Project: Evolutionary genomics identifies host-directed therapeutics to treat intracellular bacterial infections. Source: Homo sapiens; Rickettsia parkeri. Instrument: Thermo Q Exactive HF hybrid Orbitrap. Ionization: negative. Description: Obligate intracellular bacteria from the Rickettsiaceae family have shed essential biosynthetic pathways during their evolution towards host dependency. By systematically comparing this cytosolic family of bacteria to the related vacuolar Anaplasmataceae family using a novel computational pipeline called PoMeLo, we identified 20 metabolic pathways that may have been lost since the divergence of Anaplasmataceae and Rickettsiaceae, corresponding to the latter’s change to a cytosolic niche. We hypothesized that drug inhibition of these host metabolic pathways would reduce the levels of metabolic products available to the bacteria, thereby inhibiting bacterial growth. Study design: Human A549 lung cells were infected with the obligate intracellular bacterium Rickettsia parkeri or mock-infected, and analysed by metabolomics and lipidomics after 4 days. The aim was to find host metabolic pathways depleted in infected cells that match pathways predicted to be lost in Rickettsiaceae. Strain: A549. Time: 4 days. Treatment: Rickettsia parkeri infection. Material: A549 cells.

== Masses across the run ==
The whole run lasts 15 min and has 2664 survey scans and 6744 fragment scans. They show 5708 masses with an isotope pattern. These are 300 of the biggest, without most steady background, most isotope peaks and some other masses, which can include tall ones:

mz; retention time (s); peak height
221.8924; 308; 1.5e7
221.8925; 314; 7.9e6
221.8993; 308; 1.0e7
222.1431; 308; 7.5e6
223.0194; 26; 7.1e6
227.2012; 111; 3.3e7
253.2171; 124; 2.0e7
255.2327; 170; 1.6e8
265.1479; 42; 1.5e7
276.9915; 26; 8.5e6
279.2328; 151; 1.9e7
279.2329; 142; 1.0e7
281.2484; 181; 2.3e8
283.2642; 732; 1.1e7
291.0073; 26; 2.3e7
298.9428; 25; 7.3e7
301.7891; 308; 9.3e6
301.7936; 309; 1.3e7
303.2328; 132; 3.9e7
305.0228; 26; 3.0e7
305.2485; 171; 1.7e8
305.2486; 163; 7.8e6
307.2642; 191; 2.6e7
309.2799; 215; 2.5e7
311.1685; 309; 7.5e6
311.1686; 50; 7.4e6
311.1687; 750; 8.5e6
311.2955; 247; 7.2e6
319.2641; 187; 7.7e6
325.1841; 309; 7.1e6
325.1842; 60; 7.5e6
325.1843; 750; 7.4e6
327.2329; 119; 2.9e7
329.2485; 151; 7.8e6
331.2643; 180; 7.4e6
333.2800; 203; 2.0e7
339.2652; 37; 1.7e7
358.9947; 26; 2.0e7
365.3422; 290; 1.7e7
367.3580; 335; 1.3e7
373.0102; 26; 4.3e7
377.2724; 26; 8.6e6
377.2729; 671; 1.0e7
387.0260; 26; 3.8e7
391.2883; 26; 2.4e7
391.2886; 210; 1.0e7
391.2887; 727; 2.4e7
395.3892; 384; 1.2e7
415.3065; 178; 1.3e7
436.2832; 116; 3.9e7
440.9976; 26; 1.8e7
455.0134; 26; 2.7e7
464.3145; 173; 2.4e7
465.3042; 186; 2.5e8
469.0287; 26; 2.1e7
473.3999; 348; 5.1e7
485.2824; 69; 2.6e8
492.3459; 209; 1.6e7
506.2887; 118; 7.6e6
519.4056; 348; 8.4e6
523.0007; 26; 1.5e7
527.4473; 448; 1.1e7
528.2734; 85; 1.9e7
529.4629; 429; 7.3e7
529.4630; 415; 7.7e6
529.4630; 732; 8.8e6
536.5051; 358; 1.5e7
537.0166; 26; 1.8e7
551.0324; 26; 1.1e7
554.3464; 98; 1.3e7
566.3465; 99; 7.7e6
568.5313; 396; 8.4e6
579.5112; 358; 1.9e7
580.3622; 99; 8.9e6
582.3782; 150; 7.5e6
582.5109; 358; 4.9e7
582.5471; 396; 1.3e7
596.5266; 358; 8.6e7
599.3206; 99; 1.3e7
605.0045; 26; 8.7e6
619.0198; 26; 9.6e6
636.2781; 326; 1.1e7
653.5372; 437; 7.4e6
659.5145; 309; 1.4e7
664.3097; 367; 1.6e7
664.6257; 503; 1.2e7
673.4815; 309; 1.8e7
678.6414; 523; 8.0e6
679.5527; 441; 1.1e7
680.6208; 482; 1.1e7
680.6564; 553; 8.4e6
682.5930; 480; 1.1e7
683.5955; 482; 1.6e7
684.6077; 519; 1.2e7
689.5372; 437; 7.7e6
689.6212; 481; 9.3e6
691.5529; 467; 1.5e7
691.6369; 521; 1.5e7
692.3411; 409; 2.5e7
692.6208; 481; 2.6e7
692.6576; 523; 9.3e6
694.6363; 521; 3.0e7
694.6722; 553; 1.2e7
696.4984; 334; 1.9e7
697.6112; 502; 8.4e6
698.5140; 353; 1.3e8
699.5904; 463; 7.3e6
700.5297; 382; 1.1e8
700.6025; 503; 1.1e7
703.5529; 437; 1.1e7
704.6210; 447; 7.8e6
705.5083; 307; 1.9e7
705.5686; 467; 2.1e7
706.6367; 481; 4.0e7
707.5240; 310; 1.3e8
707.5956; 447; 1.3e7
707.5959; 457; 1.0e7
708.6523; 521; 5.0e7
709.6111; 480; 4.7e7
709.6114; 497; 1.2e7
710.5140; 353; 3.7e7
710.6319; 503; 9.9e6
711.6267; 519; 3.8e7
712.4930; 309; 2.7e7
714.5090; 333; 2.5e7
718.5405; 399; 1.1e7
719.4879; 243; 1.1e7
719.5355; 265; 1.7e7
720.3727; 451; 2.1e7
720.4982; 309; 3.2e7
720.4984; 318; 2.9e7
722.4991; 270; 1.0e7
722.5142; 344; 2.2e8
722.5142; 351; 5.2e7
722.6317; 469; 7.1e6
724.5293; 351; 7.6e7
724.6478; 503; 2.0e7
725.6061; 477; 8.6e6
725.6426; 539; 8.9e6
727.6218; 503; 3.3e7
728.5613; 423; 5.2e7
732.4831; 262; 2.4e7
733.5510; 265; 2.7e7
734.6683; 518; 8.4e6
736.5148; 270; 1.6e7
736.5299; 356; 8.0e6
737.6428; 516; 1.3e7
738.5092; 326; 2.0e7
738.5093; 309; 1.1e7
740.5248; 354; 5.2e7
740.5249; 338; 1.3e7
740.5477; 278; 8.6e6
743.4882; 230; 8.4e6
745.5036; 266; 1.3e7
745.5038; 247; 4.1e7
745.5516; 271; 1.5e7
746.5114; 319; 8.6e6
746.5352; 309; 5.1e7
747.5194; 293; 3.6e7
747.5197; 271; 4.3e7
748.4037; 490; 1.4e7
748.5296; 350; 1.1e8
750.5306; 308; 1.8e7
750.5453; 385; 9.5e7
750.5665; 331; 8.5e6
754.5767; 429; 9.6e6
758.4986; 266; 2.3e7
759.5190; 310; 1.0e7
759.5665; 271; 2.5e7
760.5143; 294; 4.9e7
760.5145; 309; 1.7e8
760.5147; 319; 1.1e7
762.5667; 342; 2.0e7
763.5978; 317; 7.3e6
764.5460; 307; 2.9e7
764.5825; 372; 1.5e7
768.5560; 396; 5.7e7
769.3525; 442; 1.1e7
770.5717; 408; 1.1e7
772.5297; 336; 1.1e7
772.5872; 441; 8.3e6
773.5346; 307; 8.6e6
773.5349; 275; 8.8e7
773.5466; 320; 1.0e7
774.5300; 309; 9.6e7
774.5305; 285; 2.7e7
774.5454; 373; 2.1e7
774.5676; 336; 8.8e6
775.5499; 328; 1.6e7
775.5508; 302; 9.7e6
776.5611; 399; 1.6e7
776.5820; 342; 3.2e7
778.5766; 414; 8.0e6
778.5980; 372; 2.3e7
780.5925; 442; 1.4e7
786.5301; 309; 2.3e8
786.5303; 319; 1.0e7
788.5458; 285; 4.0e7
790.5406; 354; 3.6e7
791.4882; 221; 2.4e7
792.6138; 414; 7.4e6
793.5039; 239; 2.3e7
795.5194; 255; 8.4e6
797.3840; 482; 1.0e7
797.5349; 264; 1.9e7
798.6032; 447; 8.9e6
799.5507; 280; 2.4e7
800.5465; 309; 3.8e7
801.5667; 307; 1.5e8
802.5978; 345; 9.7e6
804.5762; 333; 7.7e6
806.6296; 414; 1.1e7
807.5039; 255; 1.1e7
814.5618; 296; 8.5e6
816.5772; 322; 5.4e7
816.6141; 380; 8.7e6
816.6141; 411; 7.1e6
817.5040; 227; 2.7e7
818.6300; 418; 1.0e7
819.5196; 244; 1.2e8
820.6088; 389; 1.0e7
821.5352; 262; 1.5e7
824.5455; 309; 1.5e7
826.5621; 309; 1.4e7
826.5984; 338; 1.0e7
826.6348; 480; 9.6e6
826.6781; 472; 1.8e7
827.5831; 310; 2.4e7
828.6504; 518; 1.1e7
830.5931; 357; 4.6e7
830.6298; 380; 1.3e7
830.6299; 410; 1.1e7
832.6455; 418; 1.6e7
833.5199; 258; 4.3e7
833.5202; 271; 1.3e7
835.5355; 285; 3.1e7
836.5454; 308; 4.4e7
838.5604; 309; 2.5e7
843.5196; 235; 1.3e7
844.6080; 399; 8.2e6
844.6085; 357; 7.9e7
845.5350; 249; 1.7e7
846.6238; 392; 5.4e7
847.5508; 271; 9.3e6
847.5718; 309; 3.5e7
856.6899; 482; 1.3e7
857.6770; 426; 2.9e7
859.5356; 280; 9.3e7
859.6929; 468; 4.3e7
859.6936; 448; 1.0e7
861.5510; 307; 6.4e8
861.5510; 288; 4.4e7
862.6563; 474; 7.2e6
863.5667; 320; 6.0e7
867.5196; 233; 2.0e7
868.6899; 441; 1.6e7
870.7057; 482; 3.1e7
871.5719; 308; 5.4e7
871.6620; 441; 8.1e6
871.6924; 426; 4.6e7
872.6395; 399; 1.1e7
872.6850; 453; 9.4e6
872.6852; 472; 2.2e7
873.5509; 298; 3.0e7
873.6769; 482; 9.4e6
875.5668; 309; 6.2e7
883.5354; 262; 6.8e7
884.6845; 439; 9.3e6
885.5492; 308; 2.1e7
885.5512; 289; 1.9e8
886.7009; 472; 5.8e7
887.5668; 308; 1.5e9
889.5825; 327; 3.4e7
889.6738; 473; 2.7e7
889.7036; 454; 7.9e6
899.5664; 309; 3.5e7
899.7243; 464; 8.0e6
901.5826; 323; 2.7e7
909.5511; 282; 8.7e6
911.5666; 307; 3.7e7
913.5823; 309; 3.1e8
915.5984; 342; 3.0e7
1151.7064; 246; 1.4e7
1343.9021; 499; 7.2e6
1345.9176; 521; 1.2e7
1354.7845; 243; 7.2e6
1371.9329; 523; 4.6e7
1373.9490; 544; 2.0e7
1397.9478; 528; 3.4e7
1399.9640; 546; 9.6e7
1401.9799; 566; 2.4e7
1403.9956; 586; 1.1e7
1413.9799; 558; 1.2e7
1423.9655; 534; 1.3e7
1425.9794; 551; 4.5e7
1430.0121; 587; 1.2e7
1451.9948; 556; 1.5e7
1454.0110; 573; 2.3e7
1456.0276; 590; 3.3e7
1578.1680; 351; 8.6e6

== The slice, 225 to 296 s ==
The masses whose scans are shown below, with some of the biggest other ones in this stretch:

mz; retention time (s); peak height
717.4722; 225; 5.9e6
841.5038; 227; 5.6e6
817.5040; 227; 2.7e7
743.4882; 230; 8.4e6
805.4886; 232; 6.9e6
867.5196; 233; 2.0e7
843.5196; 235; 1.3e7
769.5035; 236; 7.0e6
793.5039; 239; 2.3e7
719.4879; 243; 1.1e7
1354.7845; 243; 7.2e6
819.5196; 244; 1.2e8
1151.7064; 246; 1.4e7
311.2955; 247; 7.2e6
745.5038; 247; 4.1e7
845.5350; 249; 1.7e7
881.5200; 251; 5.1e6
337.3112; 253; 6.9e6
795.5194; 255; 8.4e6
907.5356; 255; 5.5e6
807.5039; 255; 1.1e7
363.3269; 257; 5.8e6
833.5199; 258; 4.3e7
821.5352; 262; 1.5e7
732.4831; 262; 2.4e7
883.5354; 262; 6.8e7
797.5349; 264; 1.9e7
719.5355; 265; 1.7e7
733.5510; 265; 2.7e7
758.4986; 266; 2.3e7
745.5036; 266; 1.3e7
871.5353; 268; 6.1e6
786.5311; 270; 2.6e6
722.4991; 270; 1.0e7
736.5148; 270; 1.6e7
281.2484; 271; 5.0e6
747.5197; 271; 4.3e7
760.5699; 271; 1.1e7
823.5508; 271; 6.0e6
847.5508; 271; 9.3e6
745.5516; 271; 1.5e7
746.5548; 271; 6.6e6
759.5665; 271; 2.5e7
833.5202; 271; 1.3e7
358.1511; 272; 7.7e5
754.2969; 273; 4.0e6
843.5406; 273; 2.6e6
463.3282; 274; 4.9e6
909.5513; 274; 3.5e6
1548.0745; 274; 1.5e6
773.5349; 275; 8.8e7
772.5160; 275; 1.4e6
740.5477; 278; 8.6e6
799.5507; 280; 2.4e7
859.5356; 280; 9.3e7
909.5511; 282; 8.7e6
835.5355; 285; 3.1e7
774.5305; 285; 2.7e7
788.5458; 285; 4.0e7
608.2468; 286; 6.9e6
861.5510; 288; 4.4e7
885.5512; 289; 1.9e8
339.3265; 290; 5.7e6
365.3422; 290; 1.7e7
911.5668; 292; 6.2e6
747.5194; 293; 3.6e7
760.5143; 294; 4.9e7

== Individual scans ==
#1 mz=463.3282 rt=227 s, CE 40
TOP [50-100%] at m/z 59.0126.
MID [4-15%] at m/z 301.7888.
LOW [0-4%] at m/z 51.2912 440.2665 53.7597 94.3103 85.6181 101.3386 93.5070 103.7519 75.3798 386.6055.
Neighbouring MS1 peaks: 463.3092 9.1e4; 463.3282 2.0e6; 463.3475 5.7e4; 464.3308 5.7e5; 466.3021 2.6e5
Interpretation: Tentative composition C24H47O8-.

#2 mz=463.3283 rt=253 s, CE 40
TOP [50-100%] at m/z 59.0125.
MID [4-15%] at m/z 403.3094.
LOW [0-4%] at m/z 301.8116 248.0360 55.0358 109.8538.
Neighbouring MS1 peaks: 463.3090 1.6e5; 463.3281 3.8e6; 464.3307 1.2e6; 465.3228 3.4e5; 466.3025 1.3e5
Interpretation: Tentative composition C24H47O8-. This scan alone may not settle the call.

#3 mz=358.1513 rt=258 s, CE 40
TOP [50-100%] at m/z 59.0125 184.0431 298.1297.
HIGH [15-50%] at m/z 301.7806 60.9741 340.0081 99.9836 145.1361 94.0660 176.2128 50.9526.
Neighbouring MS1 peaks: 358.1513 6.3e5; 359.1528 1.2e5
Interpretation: Tentative composition C16H24NO8-. Much of the strong signal is not assigned to this ion.

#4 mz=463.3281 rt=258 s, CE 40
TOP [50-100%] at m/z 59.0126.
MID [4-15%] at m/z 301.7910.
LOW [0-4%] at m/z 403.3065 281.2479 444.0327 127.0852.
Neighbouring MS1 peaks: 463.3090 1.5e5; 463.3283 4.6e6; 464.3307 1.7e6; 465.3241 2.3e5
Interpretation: Tentative composition C24H47O8-. This scan alone may not settle the call.

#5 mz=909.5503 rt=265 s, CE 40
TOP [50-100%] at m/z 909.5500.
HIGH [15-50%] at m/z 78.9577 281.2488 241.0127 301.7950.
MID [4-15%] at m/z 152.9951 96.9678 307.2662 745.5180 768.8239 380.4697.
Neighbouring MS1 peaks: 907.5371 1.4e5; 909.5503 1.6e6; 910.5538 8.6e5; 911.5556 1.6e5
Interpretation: The ion is C49H82O13P-.

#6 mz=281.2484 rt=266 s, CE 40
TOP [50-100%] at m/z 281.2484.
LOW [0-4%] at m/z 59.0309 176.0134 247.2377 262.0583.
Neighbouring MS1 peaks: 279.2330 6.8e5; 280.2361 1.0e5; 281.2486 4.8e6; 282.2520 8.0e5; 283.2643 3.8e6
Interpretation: Tentative composition C18H33O2-. This scan alone may not settle the call.

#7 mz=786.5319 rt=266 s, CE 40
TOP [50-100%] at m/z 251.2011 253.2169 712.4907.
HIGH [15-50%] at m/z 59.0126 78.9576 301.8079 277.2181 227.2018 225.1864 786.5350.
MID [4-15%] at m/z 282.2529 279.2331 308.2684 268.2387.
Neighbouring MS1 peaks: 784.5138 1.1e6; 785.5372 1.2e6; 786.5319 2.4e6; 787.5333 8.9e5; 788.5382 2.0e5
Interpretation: Level 3: PC 16:1_16:2 | C40H74NO8P | [M+CH3COO]-.
Peak formulas, by exact mass:
  225.1864: C14H25O2-
  227.2018: C14H27O2-
  251.2011: C16H27O2-
  253.2169: C16H29O2-
  279.2331: C18H31O2-
  712.4907: C39H71NO8P- (C3H6O2 lost)
  786.5350: C42H77NO10P- (precursor)

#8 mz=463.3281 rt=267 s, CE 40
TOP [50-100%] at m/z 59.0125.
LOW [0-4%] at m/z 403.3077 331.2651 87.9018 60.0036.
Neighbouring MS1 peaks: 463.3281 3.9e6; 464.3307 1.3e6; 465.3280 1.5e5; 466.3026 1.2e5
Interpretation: The ion is C24H47O8-.

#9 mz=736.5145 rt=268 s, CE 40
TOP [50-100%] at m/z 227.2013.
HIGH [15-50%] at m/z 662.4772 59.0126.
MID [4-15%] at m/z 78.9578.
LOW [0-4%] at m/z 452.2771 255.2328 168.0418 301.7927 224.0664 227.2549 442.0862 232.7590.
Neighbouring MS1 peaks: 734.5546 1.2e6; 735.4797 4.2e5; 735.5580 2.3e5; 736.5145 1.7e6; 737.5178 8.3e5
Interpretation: Fragments are those of a phosphatidylcholine. Mass fits PC 14:0_14:0, C36H72NO8P, as [M+CH3COO]-.
Peak formulas, by exact mass:
  227.2013: C14H27O2-
  662.4772: C35H69NO8P- (C3H6O2 lost)

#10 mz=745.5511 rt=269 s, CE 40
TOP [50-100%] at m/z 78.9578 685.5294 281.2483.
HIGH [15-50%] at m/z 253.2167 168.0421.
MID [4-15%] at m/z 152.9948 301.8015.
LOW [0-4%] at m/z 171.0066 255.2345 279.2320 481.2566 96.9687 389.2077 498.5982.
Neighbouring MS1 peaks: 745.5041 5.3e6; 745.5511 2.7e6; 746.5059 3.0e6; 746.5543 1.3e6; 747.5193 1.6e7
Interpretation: The ion is C40H78N2O8P-. Class: Sphingolipids. The spectrum may be mixed.
Peak formulas, by exact mass:
  168.0421: C4H11NO4P-
  253.2167: C16H29O2-
  281.2483: C18H33O2-
  685.5294: C38H74N2O6P- (C2H4O2 lost)

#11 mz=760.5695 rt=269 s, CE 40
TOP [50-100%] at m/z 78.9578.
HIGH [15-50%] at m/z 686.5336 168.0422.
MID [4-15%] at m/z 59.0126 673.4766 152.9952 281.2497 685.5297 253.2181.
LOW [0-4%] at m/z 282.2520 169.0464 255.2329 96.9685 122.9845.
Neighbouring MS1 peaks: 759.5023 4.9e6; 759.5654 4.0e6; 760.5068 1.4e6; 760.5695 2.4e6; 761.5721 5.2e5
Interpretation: The ion is C41H80N2O8P-. What was isolated is the M+1 isotope of that ion.

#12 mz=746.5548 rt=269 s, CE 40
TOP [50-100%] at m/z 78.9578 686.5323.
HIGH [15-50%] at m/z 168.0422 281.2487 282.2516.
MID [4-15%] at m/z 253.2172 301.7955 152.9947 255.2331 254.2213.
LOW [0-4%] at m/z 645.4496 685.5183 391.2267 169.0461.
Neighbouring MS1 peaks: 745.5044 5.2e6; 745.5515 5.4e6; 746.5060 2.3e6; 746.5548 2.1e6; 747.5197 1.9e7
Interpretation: The ion is C40H78N2O8P-. What was isolated is the M+1 isotope of that ion. The spectrum may be mixed.

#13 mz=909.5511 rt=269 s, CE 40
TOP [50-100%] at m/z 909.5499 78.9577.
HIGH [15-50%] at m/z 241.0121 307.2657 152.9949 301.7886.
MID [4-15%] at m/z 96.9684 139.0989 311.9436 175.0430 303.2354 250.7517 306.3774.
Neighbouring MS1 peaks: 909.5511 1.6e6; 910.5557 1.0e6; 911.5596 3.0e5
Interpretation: Tentative composition C49H82O13P-. This scan alone may not settle the call.

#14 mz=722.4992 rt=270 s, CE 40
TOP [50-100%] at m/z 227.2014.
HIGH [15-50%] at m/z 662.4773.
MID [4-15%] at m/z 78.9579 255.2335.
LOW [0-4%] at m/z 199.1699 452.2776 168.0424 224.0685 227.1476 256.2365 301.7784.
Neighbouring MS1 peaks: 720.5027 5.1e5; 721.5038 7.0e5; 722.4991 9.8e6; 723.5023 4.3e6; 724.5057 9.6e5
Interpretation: Comes out with scan 9, and the two masses fit one molecule, C36H72NO8P, as [M+CH3COO]- there and [M+HCOO]- here. The fragments point to phosphatidylcholine: PC 14:0_14:0, C36H72NO8P, [M+HCOO]-. The spectrum gives chain length, not branching or attachment site.
Peak formulas, by exact mass:
  227.2014: C14H27O2-
  255.2335: C16H31O2-
  662.4773: C35H69NO8P- (C2H4O2 lost)

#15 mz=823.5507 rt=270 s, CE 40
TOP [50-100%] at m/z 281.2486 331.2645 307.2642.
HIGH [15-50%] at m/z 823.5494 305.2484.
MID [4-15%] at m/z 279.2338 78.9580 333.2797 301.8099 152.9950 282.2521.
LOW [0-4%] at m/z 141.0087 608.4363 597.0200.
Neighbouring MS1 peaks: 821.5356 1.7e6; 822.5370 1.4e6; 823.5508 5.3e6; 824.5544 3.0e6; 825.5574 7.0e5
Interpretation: [M-H]- of PG 40:5, C46H81O10P (rule-based lipid annotation).
Peak formulas, by exact mass:
  78.9580: O3P-
  152.9950: C3H6O5P-
  281.2486: C18H33O2-
  305.2484: C20H33O2-
  307.2642: C20H35O2-
  331.2645: C22H35O2-
  333.2797: C22H37O2-
  823.5494: C46H80O10P- (precursor)

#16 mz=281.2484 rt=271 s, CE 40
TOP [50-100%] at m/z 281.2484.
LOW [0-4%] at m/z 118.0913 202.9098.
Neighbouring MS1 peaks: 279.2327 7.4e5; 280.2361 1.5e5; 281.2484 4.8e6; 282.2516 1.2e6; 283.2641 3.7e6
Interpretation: Tentative composition C18H33O2-. This scan alone may not settle the call.

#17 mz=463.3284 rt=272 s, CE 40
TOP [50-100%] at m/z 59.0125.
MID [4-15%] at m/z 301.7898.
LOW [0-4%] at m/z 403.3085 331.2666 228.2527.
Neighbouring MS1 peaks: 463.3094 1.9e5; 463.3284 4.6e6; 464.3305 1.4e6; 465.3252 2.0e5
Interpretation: Tentative composition C24H47O8-. This scan alone may not settle the call.

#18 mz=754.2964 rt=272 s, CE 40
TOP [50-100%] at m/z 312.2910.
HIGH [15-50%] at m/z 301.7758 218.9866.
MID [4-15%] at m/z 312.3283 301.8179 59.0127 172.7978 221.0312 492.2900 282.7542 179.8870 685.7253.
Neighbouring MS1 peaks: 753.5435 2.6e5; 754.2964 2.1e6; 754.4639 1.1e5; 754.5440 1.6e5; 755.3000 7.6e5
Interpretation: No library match. No confident formula.

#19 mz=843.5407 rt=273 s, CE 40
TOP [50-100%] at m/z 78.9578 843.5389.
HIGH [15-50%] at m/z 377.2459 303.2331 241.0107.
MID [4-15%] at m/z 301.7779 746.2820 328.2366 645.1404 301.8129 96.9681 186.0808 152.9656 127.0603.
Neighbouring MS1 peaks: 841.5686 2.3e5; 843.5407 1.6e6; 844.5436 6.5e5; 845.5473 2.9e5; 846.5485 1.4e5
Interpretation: The ion is C45H80O12P-.

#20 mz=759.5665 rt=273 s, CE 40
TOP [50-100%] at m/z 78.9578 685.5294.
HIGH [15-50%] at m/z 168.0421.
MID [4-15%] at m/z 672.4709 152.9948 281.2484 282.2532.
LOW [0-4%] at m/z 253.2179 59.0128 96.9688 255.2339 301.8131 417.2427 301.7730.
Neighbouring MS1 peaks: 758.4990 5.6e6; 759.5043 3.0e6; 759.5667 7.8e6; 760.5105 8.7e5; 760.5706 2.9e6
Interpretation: The ion is C41H80N2O8P-. Class: Sphingolipids.
Peak formulas, by exact mass:
  168.0421: C4H11NO4P-
  281.2484: C18H33O2-
  672.4709: C37H69O8P-•
  685.5294: C38H74N2O6P- (C3H6O2 lost)

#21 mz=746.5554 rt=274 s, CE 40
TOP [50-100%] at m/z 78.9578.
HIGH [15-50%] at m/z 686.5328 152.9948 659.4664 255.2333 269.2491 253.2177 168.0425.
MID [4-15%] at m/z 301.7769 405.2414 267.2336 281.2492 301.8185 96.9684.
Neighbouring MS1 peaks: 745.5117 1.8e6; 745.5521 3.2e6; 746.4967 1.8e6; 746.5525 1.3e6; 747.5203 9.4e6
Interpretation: The ion is C40H78N2O8P-. What was isolated is the M+1 isotope of that ion. The spectrum may be mixed.

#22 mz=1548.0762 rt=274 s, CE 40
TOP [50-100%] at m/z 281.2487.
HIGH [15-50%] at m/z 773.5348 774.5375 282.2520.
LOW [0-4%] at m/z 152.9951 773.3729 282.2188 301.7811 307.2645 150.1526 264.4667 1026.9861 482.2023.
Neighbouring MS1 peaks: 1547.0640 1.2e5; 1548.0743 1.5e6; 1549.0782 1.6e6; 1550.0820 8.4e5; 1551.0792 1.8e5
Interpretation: Tentative composition C84H157O20P2-. Another ion of the same compound would help confirm this. Much of the strong signal is not assigned to this ion.

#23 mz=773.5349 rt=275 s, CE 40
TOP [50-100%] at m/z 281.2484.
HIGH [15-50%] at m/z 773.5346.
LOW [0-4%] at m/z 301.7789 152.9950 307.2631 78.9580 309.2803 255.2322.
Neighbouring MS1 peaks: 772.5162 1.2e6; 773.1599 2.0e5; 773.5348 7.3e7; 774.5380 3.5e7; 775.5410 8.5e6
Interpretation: Level 3: PG 18:1_18:1 | C42H79O10P | [M-H]-. Chain lengths come from the fragments; sn-positions and double-bond positions are open.
Peak formulas, by exact mass:
  281.2484: C18H33O2-
  773.5346: C42H78O10P- (precursor)

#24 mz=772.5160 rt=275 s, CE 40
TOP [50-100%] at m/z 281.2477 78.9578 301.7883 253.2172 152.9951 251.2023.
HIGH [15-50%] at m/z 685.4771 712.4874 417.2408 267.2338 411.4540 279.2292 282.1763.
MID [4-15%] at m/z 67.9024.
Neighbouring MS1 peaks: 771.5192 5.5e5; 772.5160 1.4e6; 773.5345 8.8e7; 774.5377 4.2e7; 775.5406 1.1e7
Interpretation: Ion C41H75NO10P-, likely [M-H]- of C41H76NO10P; structure open.

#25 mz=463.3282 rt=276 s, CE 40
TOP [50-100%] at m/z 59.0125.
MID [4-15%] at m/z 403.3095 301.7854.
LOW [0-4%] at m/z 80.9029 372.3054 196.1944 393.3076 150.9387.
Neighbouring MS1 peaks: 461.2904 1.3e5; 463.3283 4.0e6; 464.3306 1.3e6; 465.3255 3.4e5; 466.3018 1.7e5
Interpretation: Tentative composition C24H47O8-. This scan alone may not settle the call.

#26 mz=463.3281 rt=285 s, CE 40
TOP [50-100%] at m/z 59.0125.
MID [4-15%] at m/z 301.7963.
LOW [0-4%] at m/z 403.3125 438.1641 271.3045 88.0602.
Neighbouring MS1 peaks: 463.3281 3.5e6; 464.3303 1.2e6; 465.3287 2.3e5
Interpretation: Tentative composition C24H47O8-. This scan alone may not settle the call.

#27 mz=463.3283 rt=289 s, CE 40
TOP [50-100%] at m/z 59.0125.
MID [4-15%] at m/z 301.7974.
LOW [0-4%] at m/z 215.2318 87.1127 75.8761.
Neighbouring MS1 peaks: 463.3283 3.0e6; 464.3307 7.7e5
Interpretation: Tentative composition C24H47O8-.

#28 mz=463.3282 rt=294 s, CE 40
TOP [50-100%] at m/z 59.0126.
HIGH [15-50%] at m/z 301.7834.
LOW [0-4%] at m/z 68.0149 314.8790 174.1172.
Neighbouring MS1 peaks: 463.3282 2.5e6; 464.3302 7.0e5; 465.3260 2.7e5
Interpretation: Tentative composition C24H47O8-.

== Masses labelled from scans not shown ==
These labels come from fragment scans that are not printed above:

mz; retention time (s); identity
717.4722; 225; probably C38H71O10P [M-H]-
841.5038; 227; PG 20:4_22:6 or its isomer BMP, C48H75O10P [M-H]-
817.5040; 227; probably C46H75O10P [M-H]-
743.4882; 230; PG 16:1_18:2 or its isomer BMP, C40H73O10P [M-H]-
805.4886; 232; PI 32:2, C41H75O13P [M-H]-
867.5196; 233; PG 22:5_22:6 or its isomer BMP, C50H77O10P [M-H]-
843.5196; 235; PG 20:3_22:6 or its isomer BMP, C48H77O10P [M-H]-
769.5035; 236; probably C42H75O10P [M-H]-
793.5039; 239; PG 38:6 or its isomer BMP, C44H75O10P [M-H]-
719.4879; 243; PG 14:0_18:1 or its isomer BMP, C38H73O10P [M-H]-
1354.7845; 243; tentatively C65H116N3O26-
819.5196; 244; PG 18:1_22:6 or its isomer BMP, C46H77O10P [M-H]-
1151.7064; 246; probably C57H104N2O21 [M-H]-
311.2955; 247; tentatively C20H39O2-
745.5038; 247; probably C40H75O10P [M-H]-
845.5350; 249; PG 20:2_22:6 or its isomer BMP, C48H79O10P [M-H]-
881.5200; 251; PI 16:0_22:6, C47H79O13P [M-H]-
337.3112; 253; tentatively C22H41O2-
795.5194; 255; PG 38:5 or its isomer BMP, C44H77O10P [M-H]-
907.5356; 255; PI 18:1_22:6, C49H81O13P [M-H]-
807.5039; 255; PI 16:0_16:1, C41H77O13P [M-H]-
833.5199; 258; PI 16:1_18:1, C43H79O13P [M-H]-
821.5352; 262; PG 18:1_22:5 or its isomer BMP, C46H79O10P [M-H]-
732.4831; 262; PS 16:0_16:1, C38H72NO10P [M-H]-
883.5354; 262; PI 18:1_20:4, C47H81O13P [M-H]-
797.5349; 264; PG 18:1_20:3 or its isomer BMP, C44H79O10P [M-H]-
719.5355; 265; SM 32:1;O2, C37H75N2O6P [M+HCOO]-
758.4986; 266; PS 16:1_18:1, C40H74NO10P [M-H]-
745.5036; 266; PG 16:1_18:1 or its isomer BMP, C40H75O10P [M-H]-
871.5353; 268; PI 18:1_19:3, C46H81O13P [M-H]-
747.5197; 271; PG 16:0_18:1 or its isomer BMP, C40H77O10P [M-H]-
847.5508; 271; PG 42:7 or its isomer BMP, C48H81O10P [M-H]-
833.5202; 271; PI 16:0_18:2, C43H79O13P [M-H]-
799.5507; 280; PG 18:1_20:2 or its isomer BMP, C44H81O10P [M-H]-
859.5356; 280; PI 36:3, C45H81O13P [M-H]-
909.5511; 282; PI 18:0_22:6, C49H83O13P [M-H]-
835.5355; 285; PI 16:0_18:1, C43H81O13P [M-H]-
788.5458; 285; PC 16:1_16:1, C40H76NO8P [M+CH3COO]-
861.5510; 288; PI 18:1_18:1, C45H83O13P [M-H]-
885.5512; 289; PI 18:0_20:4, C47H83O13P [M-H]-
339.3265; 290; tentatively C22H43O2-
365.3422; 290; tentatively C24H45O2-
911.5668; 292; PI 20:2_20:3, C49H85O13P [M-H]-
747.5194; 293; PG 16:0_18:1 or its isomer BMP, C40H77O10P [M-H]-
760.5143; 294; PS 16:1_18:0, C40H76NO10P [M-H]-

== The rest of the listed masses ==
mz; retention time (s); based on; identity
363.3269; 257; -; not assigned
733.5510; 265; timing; probably [M+CH3COO]- of the molecule that gives 719.5355 (SM 32:1;O2)
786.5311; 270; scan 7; PC 16:1_16:2, C40H74NO8P [M+CH3COO]-
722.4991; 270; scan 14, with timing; probably [M+HCOO]- of the molecule that gives 736.5148 (PC 14:0_14:0)
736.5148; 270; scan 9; PC 14:0_14:0, C36H72NO8P [M+CH3COO]-
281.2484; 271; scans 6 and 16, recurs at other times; tentatively C18H33O2- (perhaps background, or a peak's tail)
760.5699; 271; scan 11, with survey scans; probably an isotope peak of 759.5665
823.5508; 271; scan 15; PG 40:5 or its isomer BMP, C46H81O10P [M-H]-
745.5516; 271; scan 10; C40H78N2O8P- (the spectrum may be mixed)
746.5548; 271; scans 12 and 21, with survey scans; probably an isotope peak of 745.5516
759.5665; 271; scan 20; C41H80N2O8P-
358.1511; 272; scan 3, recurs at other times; tentatively C16H24NO8- (the spectrum may be mixed) (perhaps background, or a peak's tail)
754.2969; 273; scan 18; not assigned
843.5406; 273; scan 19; probably C45H80O12P-
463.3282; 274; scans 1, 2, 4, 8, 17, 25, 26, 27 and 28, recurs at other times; tentatively C24H47O8- (perhaps background, or a peak's tail)
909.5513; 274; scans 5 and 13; probably C49H82O13P-
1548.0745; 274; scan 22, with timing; probably [2M-H]- of the molecule that gives 773.5349 (PG 18:1_18:1 or its isomer BMP)
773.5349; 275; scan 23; PG 18:1_18:1 or its isomer BMP, C42H79O10P [M-H]-
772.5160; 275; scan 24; probably C41H76NO10P [M-H]-
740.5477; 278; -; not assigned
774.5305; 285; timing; probably [M+HCOO]- of the molecule that gives 788.5458 (PC 16:1_16:1)
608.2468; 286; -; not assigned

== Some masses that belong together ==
- At 265 s, 2 masses probably come from one molecule, SM 32:1;O2 (C37H75N2O6P): 719.5355 [M+HCOO]- and 733.5510 [M+CH3COO]-.
- At 270 s, 2 masses probably come from one molecule, PC 14:0_14:0 (C36H72NO8P): 736.5148 [M+CH3COO]- and 722.4991 [M+HCOO]-.
- At 275 s, 2 masses probably come from one molecule, PG 18:1_18:1 or its isomer BMP (C42H79O10P): 773.5349 [M-H]- and 1548.0745 [2M-H]-.
- At 285 s, 2 masses probably come from one molecule, PC 16:1_16:1 (C40H76NO8P): 788.5458 [M+CH3COO]- and 774.5305 [M+HCOO]-.